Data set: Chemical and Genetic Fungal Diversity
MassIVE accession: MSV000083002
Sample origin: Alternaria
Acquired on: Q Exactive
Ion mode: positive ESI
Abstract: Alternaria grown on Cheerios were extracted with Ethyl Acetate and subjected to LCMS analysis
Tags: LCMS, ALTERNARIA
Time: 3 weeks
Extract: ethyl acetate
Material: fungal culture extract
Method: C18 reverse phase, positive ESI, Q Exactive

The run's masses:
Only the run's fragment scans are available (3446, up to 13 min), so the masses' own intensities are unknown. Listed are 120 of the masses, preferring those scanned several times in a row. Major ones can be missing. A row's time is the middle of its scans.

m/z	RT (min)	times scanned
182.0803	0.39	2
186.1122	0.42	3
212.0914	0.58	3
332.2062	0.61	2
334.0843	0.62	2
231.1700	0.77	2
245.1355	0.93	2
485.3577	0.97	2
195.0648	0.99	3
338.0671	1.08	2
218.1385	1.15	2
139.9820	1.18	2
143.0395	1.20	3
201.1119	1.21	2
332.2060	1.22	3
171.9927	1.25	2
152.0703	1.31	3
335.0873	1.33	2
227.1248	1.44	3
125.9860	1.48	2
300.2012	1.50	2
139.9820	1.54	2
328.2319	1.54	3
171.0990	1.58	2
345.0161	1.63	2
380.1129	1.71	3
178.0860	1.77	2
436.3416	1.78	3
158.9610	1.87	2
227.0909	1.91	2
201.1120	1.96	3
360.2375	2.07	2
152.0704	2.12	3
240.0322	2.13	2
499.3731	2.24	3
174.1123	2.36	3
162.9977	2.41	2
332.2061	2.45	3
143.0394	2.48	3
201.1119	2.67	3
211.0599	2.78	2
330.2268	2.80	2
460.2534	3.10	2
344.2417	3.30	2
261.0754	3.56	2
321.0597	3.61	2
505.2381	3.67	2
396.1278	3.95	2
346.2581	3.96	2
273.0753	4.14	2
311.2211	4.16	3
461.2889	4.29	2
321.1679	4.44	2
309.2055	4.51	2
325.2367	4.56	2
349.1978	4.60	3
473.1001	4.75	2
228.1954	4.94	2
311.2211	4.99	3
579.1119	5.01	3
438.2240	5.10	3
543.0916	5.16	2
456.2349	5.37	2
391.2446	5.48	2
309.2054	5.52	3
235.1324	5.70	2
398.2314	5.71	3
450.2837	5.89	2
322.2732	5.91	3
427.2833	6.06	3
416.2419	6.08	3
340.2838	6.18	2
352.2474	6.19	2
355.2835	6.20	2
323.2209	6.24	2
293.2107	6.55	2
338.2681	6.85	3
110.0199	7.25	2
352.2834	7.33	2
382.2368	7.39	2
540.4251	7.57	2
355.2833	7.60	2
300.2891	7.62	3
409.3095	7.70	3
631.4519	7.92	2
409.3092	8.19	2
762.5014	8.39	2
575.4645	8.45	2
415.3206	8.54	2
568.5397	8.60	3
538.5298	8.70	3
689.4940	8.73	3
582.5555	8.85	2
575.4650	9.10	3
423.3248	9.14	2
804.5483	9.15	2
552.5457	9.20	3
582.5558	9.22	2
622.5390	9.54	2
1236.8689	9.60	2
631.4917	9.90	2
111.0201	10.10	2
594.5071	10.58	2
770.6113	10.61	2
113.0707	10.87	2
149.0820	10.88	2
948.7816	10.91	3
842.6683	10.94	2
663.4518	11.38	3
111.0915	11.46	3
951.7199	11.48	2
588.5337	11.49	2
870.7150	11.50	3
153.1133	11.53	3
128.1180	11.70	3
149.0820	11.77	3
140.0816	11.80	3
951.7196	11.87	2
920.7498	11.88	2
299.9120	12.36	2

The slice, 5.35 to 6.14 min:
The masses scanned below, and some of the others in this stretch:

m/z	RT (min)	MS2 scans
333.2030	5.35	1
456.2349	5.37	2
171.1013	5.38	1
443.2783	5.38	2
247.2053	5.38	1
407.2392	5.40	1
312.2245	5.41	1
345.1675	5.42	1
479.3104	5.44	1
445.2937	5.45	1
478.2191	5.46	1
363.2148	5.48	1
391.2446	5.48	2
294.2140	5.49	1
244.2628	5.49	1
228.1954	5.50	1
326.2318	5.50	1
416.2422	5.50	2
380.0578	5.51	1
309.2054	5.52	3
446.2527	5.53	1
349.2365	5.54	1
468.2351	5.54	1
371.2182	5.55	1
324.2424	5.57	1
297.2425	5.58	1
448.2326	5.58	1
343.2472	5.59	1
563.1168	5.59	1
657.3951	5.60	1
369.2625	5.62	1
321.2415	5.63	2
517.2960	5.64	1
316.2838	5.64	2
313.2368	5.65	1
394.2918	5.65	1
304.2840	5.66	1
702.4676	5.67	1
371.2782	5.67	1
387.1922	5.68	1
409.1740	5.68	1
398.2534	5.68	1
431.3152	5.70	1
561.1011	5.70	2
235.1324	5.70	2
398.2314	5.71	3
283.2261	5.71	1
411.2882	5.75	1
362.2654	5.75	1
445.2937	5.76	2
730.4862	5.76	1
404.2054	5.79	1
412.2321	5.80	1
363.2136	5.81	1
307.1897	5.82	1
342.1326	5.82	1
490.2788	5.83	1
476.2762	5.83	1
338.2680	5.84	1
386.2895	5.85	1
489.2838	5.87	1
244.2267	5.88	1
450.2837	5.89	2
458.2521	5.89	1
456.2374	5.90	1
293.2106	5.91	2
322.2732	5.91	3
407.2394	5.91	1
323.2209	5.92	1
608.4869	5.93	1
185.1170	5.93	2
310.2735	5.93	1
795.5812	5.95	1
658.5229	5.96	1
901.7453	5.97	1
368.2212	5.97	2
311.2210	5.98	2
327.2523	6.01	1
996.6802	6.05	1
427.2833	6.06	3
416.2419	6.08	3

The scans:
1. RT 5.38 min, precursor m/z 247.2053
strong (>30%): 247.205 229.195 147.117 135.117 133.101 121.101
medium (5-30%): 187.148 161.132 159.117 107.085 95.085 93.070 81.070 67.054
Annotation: Ion formula C17H27O+; adduct and structure open.
Peak assignments:
m/z 67.054 C5H7+ (loss of C12H20O)
m/z 81.070 C6H9+ (loss of C11H18O)
m/z 93.070 C7H9+ (loss of C10H18O)
m/z 95.085 C7H11+ (loss of C10H16O)
m/z 107.085 C8H11+ (loss of C9H16O)
m/z 133.101 C10H13+ (loss of C7H14O)
m/z 135.117 C10H15+ (loss of C7H12O)
m/z 147.117 C11H15+ (loss of C6H12O)
m/z 159.117 C12H15+ (loss of C5H12O)
m/z 161.132 C12H17+ (loss of C5H10O)
m/z 187.148 C14H19+ (loss of C3H8O)
m/z 229.195 C17H25+ (loss of H2O)
m/z 247.205 C17H27O+ precursor

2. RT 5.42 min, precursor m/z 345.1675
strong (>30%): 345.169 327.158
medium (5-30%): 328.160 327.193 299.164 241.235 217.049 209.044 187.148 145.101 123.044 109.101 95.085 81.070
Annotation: Best ion formula, uncertain: C20H25O5+. A better scan would help confirm this.
Peak assignments:
m/z 81.070 C6H9+
m/z 95.085 C7H11+
m/z 109.101 C8H13+
m/z 123.044 C7H7O2+
m/z 145.101 C11H13+
m/z 187.148 C14H19+ (loss of C6H6O5)
m/z 209.044 C10H9O5+ (loss of C10H16)
m/z 217.049 C12H9O4+ (loss of C8H16O)
m/z 299.164 C19H23O3+ (loss of CH2O2)
m/z 327.158 C20H23O4+ (loss of H2O)
m/z 345.169 C20H25O5+ precursor

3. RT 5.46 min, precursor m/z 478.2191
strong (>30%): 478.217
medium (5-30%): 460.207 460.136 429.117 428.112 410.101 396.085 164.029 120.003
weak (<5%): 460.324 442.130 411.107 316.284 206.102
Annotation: Best ion formula, uncertain: C26H33NNaO6+. This ion alone may not settle the call.

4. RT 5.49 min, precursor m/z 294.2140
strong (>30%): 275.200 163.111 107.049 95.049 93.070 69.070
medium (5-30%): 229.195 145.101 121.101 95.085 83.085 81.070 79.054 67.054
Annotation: Ion formula C18H29O3+; adduct and structure open. What was isolated is the M+1 isotope of that ion.

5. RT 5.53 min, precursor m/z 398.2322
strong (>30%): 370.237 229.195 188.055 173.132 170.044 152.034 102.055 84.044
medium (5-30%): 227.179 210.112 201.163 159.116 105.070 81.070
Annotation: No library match. Formula: undetermined. Losses from the precursor: CO to 370.237. Small ions: 173.132 C13H17+, 170.044 C7H8NO4+, 159.116 C12H15+, 105.070 C8H9+, 102.055 C4H8NO2+, 84.044 C4H6NO+, 81.070 C6H9+. Possible markers: 84.044 (glutamate or glutamine fragment).

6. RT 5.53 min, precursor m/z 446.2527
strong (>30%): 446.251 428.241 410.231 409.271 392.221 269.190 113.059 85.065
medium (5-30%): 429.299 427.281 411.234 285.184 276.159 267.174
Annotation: Ion formula C25H36NO6+; adduct and structure open.
Peak assignments:
m/z 85.065 C5H9O+
m/z 113.059 C6H9O2+
m/z 267.174 C19H23O+ (loss of C6H13NO5)
m/z 269.190 C19H25O+ (loss of C6H11NO5)
m/z 276.159 C16H22NO3+ (loss of C9H14O3)
m/z 285.184 C19H25O2+ (loss of C6H11NO4)
m/z 392.221 C25H30NO3+ (loss of 3 H2O)
m/z 410.231 C25H32NO4+ (loss of 2 H2O)
m/z 428.241 C25H34NO5+ (loss of H2O)
m/z 446.251 C25H36NO6+ precursor

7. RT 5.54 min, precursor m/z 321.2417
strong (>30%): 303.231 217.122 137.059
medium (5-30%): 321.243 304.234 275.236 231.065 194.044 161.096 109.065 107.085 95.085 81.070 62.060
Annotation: Ion C20H33O3+, likely [M+H]+ of C20H32O3; structure open. A better scan would help confirm this.
Peak assignments:
m/z 81.070 C6H9+
m/z 95.085 C7H11+
m/z 107.085 C8H11+
m/z 109.065 C7H9O+
m/z 137.059 C8H9O2+ (loss of C12H24O)
m/z 161.096 C11H13O+ (loss of C9H20O2)
m/z 275.236 C19H31O+ (loss of CH2O2)
m/z 303.231 C20H31O2+ (loss of H2O)
m/z 321.243 C20H33O3+ precursor

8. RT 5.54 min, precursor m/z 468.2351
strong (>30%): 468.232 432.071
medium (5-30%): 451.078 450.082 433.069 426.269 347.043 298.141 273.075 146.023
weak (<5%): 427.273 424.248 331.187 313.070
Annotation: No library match. Formula: undetermined.

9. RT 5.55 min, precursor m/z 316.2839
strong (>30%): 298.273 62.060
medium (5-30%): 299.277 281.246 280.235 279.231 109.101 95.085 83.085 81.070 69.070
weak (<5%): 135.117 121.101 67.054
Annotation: Ion formula C18H38NO3+; adduct and structure open.
Peak assignments:
m/z 62.060 C2H8NO+
m/z 67.054 C5H7+
m/z 69.070 C5H9+
m/z 81.070 C6H9+
m/z 83.085 C6H11+
m/z 95.085 C7H11+
m/z 109.101 C8H13+
m/z 135.117 C10H15+
m/z 281.246 C18H33O2+ (loss of H2O + NH3)
m/z 298.273 C18H36NO2+ (loss of H2O)

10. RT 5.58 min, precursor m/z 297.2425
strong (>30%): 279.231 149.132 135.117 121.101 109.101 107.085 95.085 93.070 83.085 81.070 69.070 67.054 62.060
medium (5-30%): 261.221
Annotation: A weak lead: FA 18:2;O, C18H32O3, [M+H]+.
Peak assignments:
m/z 67.054 C5H7+
m/z 69.070 C5H9+
m/z 81.070 C6H9+
m/z 83.085 C6H11+
m/z 93.070 C7H9+
m/z 95.085 C7H11+
m/z 107.085 C8H11+ (loss of C10H22O3)
m/z 109.101 C8H13+ (loss of C10H20O3)
m/z 135.117 C10H15+ (loss of C8H18O3)
m/z 149.132 C11H17+ (loss of C7H16O3)
m/z 261.221 C18H29O+ (loss of 2 H2O)
m/z 279.231 C18H31O2+ (loss of H2O)

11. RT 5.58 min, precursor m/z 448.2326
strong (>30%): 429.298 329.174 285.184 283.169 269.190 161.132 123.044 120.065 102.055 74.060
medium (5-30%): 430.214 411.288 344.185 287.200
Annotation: Ion C24H34NO7+, likely [M+H]+ of C24H33NO7; structure open.
Peak assignments:
m/z 74.060 C3H8NO+
m/z 102.055 C4H8NO2+
m/z 120.065 C4H10NO3+
m/z 123.044 C7H7O2+
m/z 161.132 C12H17+
m/z 269.190 C19H25O+ (loss of C5H9NO6)
m/z 283.169 C19H23O2+ (loss of C5H11NO5)
m/z 285.184 C19H25O2+ (loss of C5H9NO5)
m/z 287.200 C19H27O2+ (loss of C5H7NO5)
m/z 329.174 C20H25O4+ (loss of C4H9NO3)
m/z 344.185 C20H26NO4+ (loss of C4H8O3)

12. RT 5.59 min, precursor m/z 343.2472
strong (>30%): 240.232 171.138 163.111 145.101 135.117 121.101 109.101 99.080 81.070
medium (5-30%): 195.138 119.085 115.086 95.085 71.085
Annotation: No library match. Formula: undetermined. Small ions: 171.138 C10H19O2+, 135.117 C10H15+, 119.085 C9H11+, 115.086 C5H11N2O+, 109.101 C8H13+, 99.080 C6H11O+, 95.085 C7H11+, 81.070 C6H9+, 71.085 C5H11+.

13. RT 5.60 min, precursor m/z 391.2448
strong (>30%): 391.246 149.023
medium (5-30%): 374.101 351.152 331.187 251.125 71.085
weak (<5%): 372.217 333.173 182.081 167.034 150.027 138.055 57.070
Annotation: Best ion formula, uncertain: C21H36NaO5+.
Peak assignments:
m/z 57.070 C4H9+
m/z 71.085 C5H11+
m/z 149.023 C8H5O3+
m/z 167.034 C8H7O4+
m/z 251.125 C12H20NaO4+ (loss of C9H16O)
m/z 331.187 C18H28NaO4+ (loss of C3H8O)
m/z 391.246 C21H36NaO5+ precursor

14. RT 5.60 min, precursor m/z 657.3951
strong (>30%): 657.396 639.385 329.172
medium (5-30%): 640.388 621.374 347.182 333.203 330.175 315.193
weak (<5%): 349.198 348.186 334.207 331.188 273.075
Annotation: Ion C36H58NaO9+, likely [M+Na]+ of C36H58O9; structure open.
Peak assignments:
m/z 315.193 C18H28NaO3+
m/z 329.172 C18H26NaO4+
m/z 333.203 C18H30NaO4+
m/z 347.182 C18H28NaO5+
m/z 639.385 C36H56NaO8+ (loss of H2O)
m/z 657.396 C36H58NaO9+ precursor

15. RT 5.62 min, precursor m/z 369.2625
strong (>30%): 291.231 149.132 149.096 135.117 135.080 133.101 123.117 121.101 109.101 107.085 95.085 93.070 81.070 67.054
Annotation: Ion C21H37O5+, likely [M+H]+ of C21H36O5; structure open.
Peak assignments:
m/z 67.054 C5H7+
m/z 81.070 C6H9+
m/z 93.070 C7H9+
m/z 95.085 C7H11+
m/z 107.085 C8H11+
m/z 109.101 C8H13+
m/z 123.117 C9H15+
m/z 133.101 C10H13+
m/z 135.080 C9H11O+
m/z 135.117 C10H15+
m/z 149.096 C10H13O+
m/z 149.132 C11H17+
m/z 291.231 C19H31O2+ (loss of C2H6O3)

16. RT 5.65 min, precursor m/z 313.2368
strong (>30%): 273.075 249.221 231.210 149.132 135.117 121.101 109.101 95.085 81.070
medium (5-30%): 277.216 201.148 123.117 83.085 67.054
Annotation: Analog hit: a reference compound | O=C(O)CCCCCCCCCCC(=O)CCCCC(=O)O | [M+H]+ | delta -1.9793 | +CH2 -O. That gives C18H32O4 ([M+H]+). The formula is firmer than the structure.
Peak assignments:
m/z 67.054 C5H7+
m/z 81.070 C6H9+
m/z 83.085 C6H11+
m/z 95.085 C7H11+
m/z 109.101 C8H13+
m/z 123.117 C9H15+ (loss of C9H18O4)
m/z 135.117 C10H15+ (loss of C8H18O4)
m/z 149.132 C11H17+ (loss of C7H16O4)
m/z 231.210 C17H27+
m/z 249.221 C17H29O+ (loss of CH2O2 + H2O)
m/z 277.216 C18H29O2+ (loss of 2 H2O)

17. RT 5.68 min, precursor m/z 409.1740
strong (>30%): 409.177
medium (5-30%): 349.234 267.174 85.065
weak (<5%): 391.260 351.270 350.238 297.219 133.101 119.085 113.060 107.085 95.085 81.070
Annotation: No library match. Formula: undetermined. Small ions: 133.101 C10H13+, 119.085 C9H11+, 113.060 C6H9O2+, 107.085 C8H11+, 95.085 C7H11+, 85.065 C5H9O+, 81.070 C6H9+.

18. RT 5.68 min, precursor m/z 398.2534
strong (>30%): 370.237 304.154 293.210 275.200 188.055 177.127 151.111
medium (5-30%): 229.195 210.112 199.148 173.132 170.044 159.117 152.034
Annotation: Ion C21H36NO6+, likely [M+H]+ of C21H35NO6; structure open. A better scan would help confirm this.
Peak assignments:
m/z 151.111 C10H15O+
m/z 152.034 C7H6NO3+
m/z 159.117 C12H15+
m/z 170.044 C7H8NO4+
m/z 173.132 C13H17+
m/z 177.127 C12H17O+
m/z 188.055 C7H10NO5+
m/z 199.148 C15H19+
m/z 210.112 C11H16NO3+ (loss of C10H20O3)
m/z 229.195 C17H25+ (loss of C4H11NO6)
m/z 275.200 C18H27O2+ (loss of C3H9NO4)
m/z 293.210 C18H29O3+ (loss of C3H7NO3)

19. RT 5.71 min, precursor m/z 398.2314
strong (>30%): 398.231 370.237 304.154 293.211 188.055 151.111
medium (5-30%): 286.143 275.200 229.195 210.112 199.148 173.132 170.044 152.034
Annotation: Best ion formula, uncertain: C24H32NO4+.
Chance of each structure for C24H31NO4 [M+H]+:
Altercrasin E, CC=CC1C=C2C=CC3CC(C)CCC3C2(C)C(=O)C12C(=O)NC(C(C)O)C2=O 0.14
CC=CC=CC1C=CC2CC(C)C=CC2C1(C)C(O)=C1C(=O)NC(C(C)O)C1=O (in silico) 0.07
not listed 0.79
Peak assignments:
m/z 151.111 C10H15O+
m/z 152.034 C7H6NO3+
m/z 170.044 C7H8NO4+
m/z 173.132 C13H17+
m/z 199.148 C15H19+ (loss of C9H13NO4)
m/z 210.112 C11H16NO3+ (loss of C13H16O)
m/z 229.195 C17H25+ (loss of C7H7NO4)
m/z 275.200 C18H27O2+ (loss of C6H5NO2)
m/z 286.143 C17H20NO3+ (loss of C7H12O)
m/z 293.211 C18H29O3+ (loss of C6H3NO)
m/z 304.154 C17H22NO4+ (loss of C7H10)
m/z 370.237 C23H32NO3+ (loss of CO)
m/z 398.231 C24H32NO4+ precursor

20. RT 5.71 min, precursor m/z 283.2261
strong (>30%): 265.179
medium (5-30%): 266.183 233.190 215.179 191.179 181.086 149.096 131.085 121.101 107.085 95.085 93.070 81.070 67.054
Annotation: Best ion formula, uncertain: C17H31O3+.
Peak assignments:
m/z 67.054 C5H7+
m/z 81.070 C6H9+
m/z 93.070 C7H9+ (loss of C10H22O3)
m/z 95.085 C7H11+ (loss of C10H20O3)
m/z 107.085 C8H11+ (loss of C9H20O3)
m/z 131.085 C10H11+
m/z 149.096 C10H13O+
m/z 191.179 C14H23+ (loss of C3H8O3)
m/z 215.179 C16H23+
m/z 233.190 C16H25O+

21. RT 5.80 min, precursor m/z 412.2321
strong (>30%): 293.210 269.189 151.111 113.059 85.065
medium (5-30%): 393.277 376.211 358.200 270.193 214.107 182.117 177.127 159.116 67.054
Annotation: Best ion formula, uncertain: C21H34NO7+. This spectrum alone may not be enough to confirm it.
Peak assignments:
m/z 67.054 C5H7+
m/z 85.065 C5H9O+
m/z 113.059 C6H9O2+
m/z 151.111 C10H15O+
m/z 159.116 C12H15+
m/z 177.127 C12H17O+
m/z 182.117 C10H16NO2+
m/z 214.107 C10H16NO4+ (loss of C11H18O3)
m/z 269.189 C19H25O+
m/z 293.210 C18H29O3+ (loss of C3H5NO4)
m/z 358.200 C21H28NO4+ (loss of 3 H2O)
m/z 376.211 C21H30NO5+ (loss of 2 H2O)

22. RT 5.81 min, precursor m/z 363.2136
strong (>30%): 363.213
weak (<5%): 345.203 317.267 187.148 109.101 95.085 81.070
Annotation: Best ion formula, uncertain: C19H32NaO5+.
Chance of each structure for C19H32O5 [M+Na]+:
CCCCCC(O)C=CC1OCC(O)C1CC=CCCCC(=O)O 0.12
not listed 0.88
Peak assignments:
m/z 81.070 C6H9+
m/z 95.085 C7H11+
m/z 109.101 C8H13+
m/z 187.148 C14H19+
m/z 345.203 C19H30NaO4+ (loss of H2O)
m/z 363.213 C19H32NaO5+ precursor

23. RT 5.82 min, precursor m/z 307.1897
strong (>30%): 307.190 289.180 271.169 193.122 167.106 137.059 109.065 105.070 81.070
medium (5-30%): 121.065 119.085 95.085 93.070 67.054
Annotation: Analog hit: FA 18:2;O3 | [M+H-2H2O]+ | delta +13.9793 | +O -H2. Ion formula C18H27O4+. The link is tentative.
Peak assignments:
m/z 67.054 C5H7+
m/z 81.070 C6H9+
m/z 93.070 C7H9+
m/z 95.085 C7H11+
m/z 105.070 C8H9+
m/z 109.065 C7H9O+ (loss of C11H18O3)
m/z 119.085 C9H11+ (loss of C9H16O4)
m/z 121.065 C8H9O+ (loss of C10H18O3)
m/z 137.059 C8H9O2+ (loss of C10H18O2)
m/z 271.169 C18H23O2+ (loss of 2 H2O)
m/z 289.180 C18H25O3+ (loss of H2O)
m/z 307.190 C18H27O4+ precursor

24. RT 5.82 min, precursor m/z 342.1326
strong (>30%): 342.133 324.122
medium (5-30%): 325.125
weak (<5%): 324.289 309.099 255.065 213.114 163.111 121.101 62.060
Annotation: Ion C19H20NO5+, likely [M+H]+ of C19H19NO5; structure open.
Peak assignments:
m/z 62.060 C2H8NO+
m/z 324.122 C19H18NO4+ (loss of H2O)
m/z 342.133 C19H20NO5+ precursor

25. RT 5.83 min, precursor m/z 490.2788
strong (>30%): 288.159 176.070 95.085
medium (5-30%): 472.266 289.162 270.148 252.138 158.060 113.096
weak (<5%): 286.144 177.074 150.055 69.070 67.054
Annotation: Best ion formula, uncertain: C27H40NO7+.
Peak assignments:
m/z 95.085 C7H11+
m/z 113.096 C7H13O+
m/z 158.060 C10H8NO+
m/z 176.070 C10H10NO2+
m/z 252.138 C17H18NO+
m/z 270.148 C17H20NO2+
m/z 288.159 C17H22NO3+

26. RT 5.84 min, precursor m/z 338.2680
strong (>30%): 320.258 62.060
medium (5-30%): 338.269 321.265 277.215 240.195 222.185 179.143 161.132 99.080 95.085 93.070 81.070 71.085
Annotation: Likely the lipid NAE 18:3;O (C20H35NO3, [M+H]+).
Peak assignments:
m/z 62.060 C2H8NO+
m/z 71.085 C5H11+
m/z 81.070 C6H9+
m/z 93.070 C7H9+
m/z 95.085 C7H11+
m/z 99.080 C6H11O+
m/z 161.132 C12H17+ (loss of C8H19NO3)
m/z 179.143 C12H19O+ (loss of C8H17NO2)
m/z 222.185 C14H24NO+ (loss of C6H12O2)
m/z 240.195 C14H26NO2+ (loss of C6H10O)
m/z 277.215 C18H29O2+ (loss of C2H7NO)
m/z 320.258 C20H34NO2+ (loss of H2O)
m/z 321.265 C20H35NO2+•
m/z 338.269 C20H36NO3+ precursor

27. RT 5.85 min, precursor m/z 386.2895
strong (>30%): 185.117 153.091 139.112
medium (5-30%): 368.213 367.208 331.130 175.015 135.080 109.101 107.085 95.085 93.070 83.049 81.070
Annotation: Best ion formula, uncertain: C21H40NO5+.
Peak assignments:
m/z 81.070 C6H9+
m/z 83.049 C5H7O+
m/z 93.070 C7H9+
m/z 95.085 C7H11+
m/z 107.085 C8H11+
m/z 109.101 C8H13+
m/z 135.080 C9H11O+
m/z 139.112 C9H15O+
m/z 153.091 C9H13O2+
m/z 185.117 C10H17O3+

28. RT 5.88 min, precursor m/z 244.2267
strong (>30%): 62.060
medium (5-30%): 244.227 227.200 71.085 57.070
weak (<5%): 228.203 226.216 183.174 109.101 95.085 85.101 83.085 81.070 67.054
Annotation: [M+H]+, C14H29NO2, CCCCCCCCCCCC(=O)NCCO, N-lauroylethanolamine [level 2] In shorthand, NAE 12:0. The spectrum does not place double bonds or branches. Compound class: Organonitrogen compounds.
Peak assignments:
m/z 57.070 C4H9+ (loss of C10H21NO2)
m/z 62.060 C2H8NO+ (loss of C12H22O)
m/z 67.054 C5H7+
m/z 71.085 C5H11+ (loss of C9H19NO2)
m/z 81.070 C6H9+
m/z 95.085 C7H11+
m/z 109.101 C8H13+
m/z 183.174 C12H23O+ (loss of C2H7NO)
m/z 226.216 C14H28NO+ (loss of H2O)
m/z 227.200 C14H27O2+ (loss of NH3)
m/z 244.227 C14H30NO2+ precursor

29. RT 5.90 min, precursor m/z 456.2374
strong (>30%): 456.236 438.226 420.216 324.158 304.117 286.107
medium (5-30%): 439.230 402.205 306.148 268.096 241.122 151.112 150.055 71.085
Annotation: Ion formula C26H34NO6+; adduct and structure open.
Peak assignments:
m/z 71.085 C5H11+
m/z 150.055 C8H8NO2+
m/z 151.112 C10H15O+
m/z 241.122 C16H17O2+
m/z 268.096 C16H14NO3+ (loss of C10H20O3)
m/z 286.107 C16H16NO4+ (loss of C10H18O2)
m/z 304.117 C16H18NO5+ (loss of C10H16O)
m/z 306.148 C20H20NO2+ (loss of C6H14O4)
m/z 324.158 C20H22NO3+ (loss of C6H12O3)
m/z 402.205 C26H28NO3+ (loss of 3 H2O)
m/z 420.216 C26H30NO4+ (loss of 2 H2O)
m/z 438.226 C26H32NO5+ (loss of H2O)
m/z 456.236 C26H34NO6+ precursor

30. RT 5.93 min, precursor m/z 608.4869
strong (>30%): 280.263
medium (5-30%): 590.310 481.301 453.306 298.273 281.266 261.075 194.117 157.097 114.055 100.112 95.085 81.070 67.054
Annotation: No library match. Formula candidates: C36H66NO6+, score 0.62. Assuming C36H66NO6+: fragments: 298.273 C18H36NO2+, 280.263 C18H34NO+, 194.117 C11H16NO2+, 95.085 C7H11+, 81.070 C6H9+, 67.054 C5H7+.

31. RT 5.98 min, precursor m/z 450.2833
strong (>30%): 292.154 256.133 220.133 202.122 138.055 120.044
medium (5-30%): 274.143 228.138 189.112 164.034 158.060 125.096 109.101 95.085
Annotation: Best ion formula, uncertain: C25H40NO6+.
Peak assignments:
m/z 95.085 C7H11+
m/z 109.101 C8H13+
m/z 120.044 C7H6NO+
m/z 125.096 C8H13O+
m/z 138.055 C7H8NO2+
m/z 158.060 C10H8NO+
m/z 164.034 C8H6NO3+
m/z 189.112 C9H17O4+
m/z 202.122 C13H16NO+
m/z 220.133 C13H18NO2+
m/z 228.138 C15H18NO+
m/z 274.143 C16H20NO3+ (loss of C9H20O3)
m/z 292.154 C16H22NO4+ (loss of C9H18O2)

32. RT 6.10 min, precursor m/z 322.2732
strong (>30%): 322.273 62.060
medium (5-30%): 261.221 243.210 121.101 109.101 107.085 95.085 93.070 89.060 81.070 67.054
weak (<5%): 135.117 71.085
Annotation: Ion formula C20H36NO2+; adduct and structure open. Likely class: Organonitrogen compounds.
Peak assignments:
m/z 62.060 C2H8NO+
m/z 67.054 C5H7+
m/z 71.085 C5H11+
m/z 81.070 C6H9+
m/z 93.070 C7H9+
m/z 95.085 C7H11+
m/z 107.085 C8H11+
m/z 109.101 C8H13+
m/z 135.117 C10H15+ (loss of C10H21NO2)
m/z 243.210 C18H27+
m/z 261.221 C18H29O+ (loss of C2H7NO)
m/z 322.273 C20H36NO2+ precursor

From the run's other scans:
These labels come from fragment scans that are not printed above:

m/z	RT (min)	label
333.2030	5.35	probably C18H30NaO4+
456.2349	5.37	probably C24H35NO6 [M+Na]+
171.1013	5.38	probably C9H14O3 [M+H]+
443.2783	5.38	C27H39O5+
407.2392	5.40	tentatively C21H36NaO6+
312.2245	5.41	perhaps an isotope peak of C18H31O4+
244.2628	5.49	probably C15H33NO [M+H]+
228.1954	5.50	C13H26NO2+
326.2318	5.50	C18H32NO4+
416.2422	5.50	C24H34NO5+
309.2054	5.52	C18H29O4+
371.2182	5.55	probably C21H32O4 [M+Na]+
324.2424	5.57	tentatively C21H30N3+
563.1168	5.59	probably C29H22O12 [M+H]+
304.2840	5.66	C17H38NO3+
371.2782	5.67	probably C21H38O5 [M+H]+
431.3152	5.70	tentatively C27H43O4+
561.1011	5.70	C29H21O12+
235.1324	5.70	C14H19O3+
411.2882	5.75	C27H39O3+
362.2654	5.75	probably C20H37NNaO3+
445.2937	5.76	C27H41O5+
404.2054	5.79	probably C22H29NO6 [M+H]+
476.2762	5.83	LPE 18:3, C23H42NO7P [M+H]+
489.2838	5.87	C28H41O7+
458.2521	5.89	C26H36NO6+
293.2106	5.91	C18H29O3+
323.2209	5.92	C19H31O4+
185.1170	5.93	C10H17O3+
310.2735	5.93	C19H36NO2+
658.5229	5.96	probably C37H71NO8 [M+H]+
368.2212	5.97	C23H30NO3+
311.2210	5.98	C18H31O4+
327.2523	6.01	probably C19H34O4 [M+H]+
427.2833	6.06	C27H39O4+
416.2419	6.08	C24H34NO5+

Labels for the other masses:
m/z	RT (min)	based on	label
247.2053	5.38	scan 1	C17H27O+
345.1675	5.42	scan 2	tentatively C20H25O5+
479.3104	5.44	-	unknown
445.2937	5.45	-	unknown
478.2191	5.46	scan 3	tentatively C26H33NNaO6+
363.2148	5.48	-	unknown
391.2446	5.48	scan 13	tentatively C21H36NaO5+
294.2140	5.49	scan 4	perhaps an isotope peak of C18H29O3+
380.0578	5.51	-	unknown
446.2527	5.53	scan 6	C25H36NO6+
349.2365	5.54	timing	probably [M+H]+ of the molecule that gives 371.2182 (C21H32O4)
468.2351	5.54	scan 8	unknown
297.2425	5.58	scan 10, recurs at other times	tentatively FA 18:2;O, C18H32O3 [M+H]+ (perhaps background, or a peak's tail)
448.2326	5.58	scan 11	probably C24H33NO7 [M+H]+
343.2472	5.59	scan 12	unknown
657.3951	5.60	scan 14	probably C36H58O9 [M+Na]+
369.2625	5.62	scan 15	probably C21H36O5 [M+H]+
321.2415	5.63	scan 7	probably C20H32O3 [M+H]+
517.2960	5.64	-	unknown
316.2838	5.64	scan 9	C18H38NO3+
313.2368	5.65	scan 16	probably C18H32O4 [M+H]+
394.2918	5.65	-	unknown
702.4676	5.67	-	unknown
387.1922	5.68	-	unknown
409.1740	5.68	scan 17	unknown
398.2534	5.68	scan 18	probably C21H35NO6 [M+H]+
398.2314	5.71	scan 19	tentatively C24H32NO4+
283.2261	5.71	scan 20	tentatively C17H31O3+
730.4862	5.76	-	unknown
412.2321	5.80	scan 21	tentatively C21H34NO7+
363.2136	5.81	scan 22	tentatively C19H32NaO5+
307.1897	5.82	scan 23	C18H27O4+
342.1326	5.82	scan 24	probably C19H19NO5 [M+H]+
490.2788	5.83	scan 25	tentatively C27H40NO7+
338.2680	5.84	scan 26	likely NAE 18:3;O, C20H35NO3 [M+H]+
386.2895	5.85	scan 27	tentatively C21H40NO5+
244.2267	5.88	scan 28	putatively N-lauroylethanolamine or an isomer, C14H29NO2 [M+H]+
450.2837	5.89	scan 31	tentatively C25H40NO6+
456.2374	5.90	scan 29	C26H34NO6+
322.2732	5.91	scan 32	C20H36NO2+
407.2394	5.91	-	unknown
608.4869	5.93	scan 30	unknown
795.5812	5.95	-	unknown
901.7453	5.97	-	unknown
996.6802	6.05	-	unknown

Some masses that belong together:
- At 5.55 min, 2 masses probably come from one molecule, C21H32O4: 371.2182 [M+Na]+ and 349.2365 [M+H]+.